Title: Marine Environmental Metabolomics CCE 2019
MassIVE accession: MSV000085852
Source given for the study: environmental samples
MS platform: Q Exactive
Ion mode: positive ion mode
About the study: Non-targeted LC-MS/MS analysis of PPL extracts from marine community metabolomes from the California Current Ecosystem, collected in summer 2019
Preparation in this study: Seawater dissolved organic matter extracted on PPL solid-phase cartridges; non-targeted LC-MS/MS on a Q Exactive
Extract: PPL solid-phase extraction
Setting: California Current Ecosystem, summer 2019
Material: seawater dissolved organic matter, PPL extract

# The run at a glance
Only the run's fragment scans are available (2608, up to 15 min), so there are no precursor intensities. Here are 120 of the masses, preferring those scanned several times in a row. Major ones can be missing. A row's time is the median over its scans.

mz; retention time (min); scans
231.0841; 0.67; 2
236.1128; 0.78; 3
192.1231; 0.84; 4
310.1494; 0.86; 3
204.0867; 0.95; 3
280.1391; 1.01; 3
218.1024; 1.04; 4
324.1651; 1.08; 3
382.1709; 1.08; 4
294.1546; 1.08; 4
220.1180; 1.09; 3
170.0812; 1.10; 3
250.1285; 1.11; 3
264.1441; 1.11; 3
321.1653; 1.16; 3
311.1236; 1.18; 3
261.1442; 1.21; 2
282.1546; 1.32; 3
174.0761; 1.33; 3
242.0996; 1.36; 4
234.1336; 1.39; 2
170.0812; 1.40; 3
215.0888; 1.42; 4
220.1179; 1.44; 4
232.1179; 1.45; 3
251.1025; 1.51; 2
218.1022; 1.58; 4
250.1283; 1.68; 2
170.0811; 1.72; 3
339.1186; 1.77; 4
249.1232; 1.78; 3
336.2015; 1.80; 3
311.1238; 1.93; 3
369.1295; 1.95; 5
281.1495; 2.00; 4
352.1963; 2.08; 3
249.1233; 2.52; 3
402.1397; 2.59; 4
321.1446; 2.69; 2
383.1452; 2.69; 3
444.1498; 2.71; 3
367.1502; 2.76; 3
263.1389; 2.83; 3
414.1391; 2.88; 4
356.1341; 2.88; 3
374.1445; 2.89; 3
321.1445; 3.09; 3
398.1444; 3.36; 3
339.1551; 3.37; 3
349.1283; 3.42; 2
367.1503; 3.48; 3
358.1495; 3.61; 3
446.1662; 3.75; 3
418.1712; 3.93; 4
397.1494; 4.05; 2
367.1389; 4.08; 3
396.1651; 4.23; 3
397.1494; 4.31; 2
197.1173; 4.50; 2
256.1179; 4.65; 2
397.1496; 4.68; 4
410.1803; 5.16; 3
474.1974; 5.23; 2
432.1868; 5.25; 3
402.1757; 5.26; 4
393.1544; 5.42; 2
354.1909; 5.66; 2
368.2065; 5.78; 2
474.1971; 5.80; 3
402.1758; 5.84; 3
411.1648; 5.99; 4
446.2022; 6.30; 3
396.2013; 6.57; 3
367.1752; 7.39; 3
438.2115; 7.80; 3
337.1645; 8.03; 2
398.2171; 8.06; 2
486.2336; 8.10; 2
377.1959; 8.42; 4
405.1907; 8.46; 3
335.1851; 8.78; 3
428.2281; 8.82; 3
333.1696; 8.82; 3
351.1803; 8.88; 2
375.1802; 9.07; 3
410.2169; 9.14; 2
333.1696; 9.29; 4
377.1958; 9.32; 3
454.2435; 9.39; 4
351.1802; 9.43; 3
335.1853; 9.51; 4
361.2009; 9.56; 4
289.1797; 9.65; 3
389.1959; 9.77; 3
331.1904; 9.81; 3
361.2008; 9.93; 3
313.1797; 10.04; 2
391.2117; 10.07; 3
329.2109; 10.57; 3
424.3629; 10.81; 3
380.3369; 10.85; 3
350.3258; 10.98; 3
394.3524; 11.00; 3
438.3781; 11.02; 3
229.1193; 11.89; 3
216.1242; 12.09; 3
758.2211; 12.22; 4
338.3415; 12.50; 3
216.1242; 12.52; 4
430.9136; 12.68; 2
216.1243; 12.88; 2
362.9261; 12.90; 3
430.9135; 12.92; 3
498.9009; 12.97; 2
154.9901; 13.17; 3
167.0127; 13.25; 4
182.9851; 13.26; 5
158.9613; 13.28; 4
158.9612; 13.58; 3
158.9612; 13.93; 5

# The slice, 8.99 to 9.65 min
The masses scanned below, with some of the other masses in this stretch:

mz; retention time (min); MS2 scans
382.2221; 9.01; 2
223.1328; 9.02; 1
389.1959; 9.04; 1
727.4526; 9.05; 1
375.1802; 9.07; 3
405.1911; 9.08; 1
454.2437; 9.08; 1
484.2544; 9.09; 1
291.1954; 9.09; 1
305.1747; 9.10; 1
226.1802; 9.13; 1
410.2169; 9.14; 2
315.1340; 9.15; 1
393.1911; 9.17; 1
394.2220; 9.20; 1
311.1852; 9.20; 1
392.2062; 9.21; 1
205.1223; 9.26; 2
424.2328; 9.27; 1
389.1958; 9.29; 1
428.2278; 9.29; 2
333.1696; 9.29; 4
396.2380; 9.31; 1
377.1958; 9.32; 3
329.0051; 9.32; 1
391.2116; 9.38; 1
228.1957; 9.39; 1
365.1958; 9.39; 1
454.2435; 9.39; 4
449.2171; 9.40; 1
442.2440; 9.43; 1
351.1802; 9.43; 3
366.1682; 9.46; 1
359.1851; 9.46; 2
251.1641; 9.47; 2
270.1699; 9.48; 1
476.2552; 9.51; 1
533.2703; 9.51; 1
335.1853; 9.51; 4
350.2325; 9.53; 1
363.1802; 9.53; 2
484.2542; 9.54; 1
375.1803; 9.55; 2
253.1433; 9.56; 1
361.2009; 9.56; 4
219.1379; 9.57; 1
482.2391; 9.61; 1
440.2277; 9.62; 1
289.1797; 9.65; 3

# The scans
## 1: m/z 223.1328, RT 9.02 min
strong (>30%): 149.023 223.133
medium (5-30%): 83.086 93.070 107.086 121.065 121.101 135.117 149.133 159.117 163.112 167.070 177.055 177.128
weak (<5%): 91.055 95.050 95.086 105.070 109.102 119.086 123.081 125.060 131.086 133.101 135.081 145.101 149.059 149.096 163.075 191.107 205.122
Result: Neutral losses: CH2O2 to 177.128. Ion C13H19O3+, likely [M+H]+ of C13H18O3; structure open.

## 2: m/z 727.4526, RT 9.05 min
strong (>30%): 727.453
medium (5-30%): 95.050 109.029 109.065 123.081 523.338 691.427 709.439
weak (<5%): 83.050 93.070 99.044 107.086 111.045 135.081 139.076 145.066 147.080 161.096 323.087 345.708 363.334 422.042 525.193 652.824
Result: Fragments with one fitting formula: 135.081 C9H11O+, 123.081 C8H11O+, 109.065 C7H9O+, 109.029 C6H5O2+, 95.050 C6H7O+.

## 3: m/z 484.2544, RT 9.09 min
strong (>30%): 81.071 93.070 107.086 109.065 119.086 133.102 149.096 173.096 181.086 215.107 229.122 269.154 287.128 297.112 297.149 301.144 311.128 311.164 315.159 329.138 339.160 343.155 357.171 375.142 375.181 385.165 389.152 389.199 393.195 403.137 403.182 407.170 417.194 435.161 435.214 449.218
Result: Neutral losses: H2O + NH3 to 449.218. Assigned ions: 449.218 C24H33O8+, 385.165 C22H25O6+, 375.181 C21H27O6+, 339.160 C21H23O4+, 215.107 C14H15O2+, 81.071 C6H9+. Best ion formula, uncertain: C24H38NO9+.

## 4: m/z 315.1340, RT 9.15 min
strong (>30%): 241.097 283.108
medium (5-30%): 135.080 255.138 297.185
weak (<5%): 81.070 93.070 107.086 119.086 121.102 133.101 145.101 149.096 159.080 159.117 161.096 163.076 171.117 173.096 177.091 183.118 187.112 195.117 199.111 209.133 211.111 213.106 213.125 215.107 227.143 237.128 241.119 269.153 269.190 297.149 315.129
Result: Ion C17H19N2O4+, likely [M+H]+ of C17H18N2O4; structure open.

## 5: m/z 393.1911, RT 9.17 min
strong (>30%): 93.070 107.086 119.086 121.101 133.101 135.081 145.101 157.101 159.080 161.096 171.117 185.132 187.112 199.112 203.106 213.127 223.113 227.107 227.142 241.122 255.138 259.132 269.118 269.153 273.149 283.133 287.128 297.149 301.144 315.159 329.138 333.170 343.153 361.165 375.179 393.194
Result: Neutral losses: C6H12O6 to 213.127. Assigned product ions: 301.144 C18H21O4+, 255.138 C17H19O2+. Ion C21H29O7+, likely [M+H]+ of C21H28O7; structure open.

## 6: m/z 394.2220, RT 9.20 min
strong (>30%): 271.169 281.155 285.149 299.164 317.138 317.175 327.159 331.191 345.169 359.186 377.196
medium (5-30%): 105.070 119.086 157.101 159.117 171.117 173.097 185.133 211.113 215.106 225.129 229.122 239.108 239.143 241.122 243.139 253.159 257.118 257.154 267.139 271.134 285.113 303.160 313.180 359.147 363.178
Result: Neutral losses: NH3 to 377.196, H2O + NH3 to 359.186, C3H9NO2 to 303.160. Peaks explained: 377.196 C21H29O6+, 359.186 C21H27O5+, 331.191 C20H27O4+, 327.159 C20H23O4+, 317.175 C19H25O4+, 299.164 C19H23O3+. Ion C21H32NO6+, likely [M+NH4]+ of C21H28O6; structure open.

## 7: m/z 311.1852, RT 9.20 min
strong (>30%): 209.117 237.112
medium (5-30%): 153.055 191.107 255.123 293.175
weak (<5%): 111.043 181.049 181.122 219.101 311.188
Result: Neutral losses: C4H8 to 255.123. Peaks explained: 255.123 C13H19O5+, 237.112 C13H17O4+, 209.117 C12H17O3+, 153.055 C8H9O3+. Ion C17H27O5+, likely [M+H]+ of C17H26O5; structure open.

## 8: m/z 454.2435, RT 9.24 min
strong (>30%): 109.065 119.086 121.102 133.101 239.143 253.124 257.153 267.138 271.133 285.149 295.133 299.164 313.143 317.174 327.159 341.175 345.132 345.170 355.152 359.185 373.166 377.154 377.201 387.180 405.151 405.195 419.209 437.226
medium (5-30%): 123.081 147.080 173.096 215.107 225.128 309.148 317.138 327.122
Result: Neutral losses: H2O + NH3 to 419.209. Ion C23H36NO8+, likely [M+NH4]+ of C23H32O8; structure open.

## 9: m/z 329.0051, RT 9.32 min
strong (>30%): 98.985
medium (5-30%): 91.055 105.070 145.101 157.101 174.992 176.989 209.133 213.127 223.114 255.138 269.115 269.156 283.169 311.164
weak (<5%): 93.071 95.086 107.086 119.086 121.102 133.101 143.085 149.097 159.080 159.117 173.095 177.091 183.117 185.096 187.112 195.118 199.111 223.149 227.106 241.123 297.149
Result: Fragments with one fitting formula: 105.070 C8H9+, 91.055 C7H7+. Ranked ion formulas (unconfirmed): C12H10O9P+, score 0.11.

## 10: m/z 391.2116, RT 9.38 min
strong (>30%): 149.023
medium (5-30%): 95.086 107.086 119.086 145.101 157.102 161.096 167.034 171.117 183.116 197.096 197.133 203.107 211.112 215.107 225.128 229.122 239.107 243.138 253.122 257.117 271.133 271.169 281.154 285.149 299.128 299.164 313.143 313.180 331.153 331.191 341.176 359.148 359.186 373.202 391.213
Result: Assigned ions: 373.202 C22H29O5+, 359.186 C21H27O5+, 341.176 C21H25O4+, 313.180 C20H25O3+, 271.133 C17H19O3+, 149.023 C8H5O3+. Ion C22H31O6+, likely [M+H]+ of C22H30O6; structure open.

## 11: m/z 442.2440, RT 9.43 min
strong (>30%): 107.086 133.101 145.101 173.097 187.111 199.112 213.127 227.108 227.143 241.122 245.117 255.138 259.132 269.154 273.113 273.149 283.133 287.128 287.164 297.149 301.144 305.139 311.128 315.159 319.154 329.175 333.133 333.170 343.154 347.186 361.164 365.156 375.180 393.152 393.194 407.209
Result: Neutral losses: H2O + NH3 to 407.209. Assigned ions: 375.180 C21H27O6+, 361.164 C20H25O6+, 333.170 C19H25O5+, 315.159 C19H23O4+. Ion C22H36NO8+, likely [M+NH4]+ of C22H32O8; structure open.

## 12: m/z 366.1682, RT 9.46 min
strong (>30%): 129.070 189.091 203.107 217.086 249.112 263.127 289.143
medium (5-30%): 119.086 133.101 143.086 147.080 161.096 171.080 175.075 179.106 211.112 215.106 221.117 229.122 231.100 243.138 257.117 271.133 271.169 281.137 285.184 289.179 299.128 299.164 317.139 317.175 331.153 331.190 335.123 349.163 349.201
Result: Reads as calcium adduct ion (CaC16H31O5Na+).

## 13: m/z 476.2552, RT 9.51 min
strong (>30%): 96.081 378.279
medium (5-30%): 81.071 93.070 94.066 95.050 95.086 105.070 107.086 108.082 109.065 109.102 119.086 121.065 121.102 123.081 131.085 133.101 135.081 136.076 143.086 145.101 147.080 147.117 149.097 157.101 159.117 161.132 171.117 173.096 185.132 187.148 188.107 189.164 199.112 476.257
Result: Neutral losses: H3PO4 to 378.279. Fragments with one fitting formula: 136.076 C8H10NO+, 121.102 C9H13+, 121.065 C8H9O+, 96.081 C6H10N+, 93.070 C7H9+. Ranked ion formulas (unconfirmed): C26H39NO5P+, score 0.25.

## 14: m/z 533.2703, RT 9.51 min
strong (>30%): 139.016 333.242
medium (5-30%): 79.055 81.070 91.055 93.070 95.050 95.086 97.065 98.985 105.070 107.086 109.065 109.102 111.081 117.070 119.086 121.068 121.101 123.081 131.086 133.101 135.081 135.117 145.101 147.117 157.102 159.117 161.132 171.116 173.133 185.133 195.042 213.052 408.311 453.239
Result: Fragments with one fitting formula: 119.086 C9H11+, 105.070 C8H9+, 95.086 C7H11+, 93.070 C7H9+, 91.055 C7H7+.

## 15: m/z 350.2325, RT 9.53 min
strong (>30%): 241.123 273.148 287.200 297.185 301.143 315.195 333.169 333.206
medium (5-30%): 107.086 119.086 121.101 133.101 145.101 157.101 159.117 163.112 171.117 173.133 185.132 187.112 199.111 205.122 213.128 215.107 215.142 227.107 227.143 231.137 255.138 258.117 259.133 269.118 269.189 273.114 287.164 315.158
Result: Assigned product ions: 333.206 C20H29O4+, 287.200 C19H27O2+. Ion C20H32NO4+, likely [M+NH4]+ of C20H28O4; structure open.

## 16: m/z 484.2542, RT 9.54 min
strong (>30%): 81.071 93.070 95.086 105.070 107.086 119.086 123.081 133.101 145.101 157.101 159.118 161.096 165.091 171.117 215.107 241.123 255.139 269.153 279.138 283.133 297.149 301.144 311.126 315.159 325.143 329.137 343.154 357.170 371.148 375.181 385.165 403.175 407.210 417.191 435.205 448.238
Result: Ion C24H38NO9+, likely [M+NH4]+ of C24H34O9; structure open.

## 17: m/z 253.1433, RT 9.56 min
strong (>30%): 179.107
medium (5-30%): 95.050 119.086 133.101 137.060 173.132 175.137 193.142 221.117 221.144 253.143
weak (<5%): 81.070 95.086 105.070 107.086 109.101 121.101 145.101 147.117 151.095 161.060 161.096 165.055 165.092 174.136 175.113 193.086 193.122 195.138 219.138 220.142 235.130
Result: Neutral losses: CH4O to 221.117. Fragments: 221.117 C13H17O3+, 179.107 C11H15O2+, 173.132 C13H17+, 137.060 C8H9O2+, 119.086 C9H11+, 95.050 C6H7O+. Ion C14H21O4+, likely [M+H]+ of C14H20O4; structure open.

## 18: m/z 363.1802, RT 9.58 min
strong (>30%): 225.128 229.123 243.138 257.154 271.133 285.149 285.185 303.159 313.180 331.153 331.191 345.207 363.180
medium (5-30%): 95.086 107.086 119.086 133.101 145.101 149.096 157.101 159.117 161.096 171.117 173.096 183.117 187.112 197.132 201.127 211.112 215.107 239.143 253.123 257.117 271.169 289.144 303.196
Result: Neutral losses: C6H10O5 to 201.127, C6H12O6 to 183.117. Assigned ions: 285.185 C19H25O2+, 285.149 C18H21O3+, 271.133 C17H19O3+, 225.128 C16H17O+. Ion C20H27O6+, likely [M+H]+ of C20H26O6; structure open.

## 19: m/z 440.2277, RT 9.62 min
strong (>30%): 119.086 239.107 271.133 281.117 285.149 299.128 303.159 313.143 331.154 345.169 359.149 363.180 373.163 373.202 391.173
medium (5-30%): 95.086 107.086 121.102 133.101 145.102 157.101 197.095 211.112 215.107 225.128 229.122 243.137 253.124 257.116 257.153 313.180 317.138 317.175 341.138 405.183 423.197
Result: Fragments: 363.180 C20H27O6+, 359.149 C20H23O6+, 345.169 C20H25O5+, 331.154 C19H23O5+, 313.143 C19H21O4+, 303.159 C18H23O4+. Ion C22H34NO8+, likely [M+NH4]+ of C22H30O8; structure open.

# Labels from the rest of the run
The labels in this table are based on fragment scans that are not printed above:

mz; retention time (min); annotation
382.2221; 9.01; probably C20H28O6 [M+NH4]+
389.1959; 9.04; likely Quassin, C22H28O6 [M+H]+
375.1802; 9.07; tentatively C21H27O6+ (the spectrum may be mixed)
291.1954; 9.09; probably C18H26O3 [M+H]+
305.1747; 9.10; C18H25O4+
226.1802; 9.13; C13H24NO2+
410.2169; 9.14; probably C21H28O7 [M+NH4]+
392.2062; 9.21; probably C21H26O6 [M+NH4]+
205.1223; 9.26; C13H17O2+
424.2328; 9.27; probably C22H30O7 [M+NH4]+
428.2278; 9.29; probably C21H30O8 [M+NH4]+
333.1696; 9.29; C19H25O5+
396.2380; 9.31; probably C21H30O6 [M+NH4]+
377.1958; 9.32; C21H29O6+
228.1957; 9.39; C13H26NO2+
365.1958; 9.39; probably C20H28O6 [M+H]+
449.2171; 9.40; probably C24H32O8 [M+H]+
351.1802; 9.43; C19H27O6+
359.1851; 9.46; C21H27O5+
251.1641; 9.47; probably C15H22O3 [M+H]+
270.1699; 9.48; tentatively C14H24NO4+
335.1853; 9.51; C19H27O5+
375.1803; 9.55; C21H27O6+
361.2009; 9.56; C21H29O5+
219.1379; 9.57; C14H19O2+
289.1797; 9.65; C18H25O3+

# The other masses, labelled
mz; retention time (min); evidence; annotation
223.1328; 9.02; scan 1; probably C13H18O3 [M+H]+
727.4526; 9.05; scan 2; no label
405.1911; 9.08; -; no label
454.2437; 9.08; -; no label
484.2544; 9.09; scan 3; tentatively C24H38NO9+
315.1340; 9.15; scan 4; probably C17H18N2O4 [M+H]+
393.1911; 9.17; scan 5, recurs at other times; probably C21H28O7 [M+H]+ (perhaps background, or a peak's tail)
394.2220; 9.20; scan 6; probably C21H28O6 [M+NH4]+
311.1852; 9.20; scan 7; probably C17H26O5 [M+H]+
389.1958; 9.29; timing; probably [M+H-H2O]+ of the molecule that gives 424.2328 (C22H30O7)
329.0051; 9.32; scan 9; no label
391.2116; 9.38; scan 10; probably C22H30O6 [M+H]+
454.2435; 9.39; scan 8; probably C23H32O8 [M+NH4]+
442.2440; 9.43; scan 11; probably C22H32O8 [M+NH4]+
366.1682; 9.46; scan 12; probably a calcium adduct ion
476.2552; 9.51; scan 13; no label
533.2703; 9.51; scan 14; no label
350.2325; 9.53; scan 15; probably C20H28O4 [M+NH4]+
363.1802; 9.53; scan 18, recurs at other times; probably C20H26O6 [M+H]+ (perhaps background, or a peak's tail)
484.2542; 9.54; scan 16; probably C24H34O9 [M+NH4]+
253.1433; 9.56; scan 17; probably C14H20O4 [M+H]+
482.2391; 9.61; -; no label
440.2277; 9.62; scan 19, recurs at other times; probably C22H30O8 [M+NH4]+ (perhaps background, or a peak's tail)

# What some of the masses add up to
- At 9.27 min, 2 masses probably come from one molecule, C22H30O7: 424.2328 [M+NH4]+ and 389.1958 [M+H-H2O]+.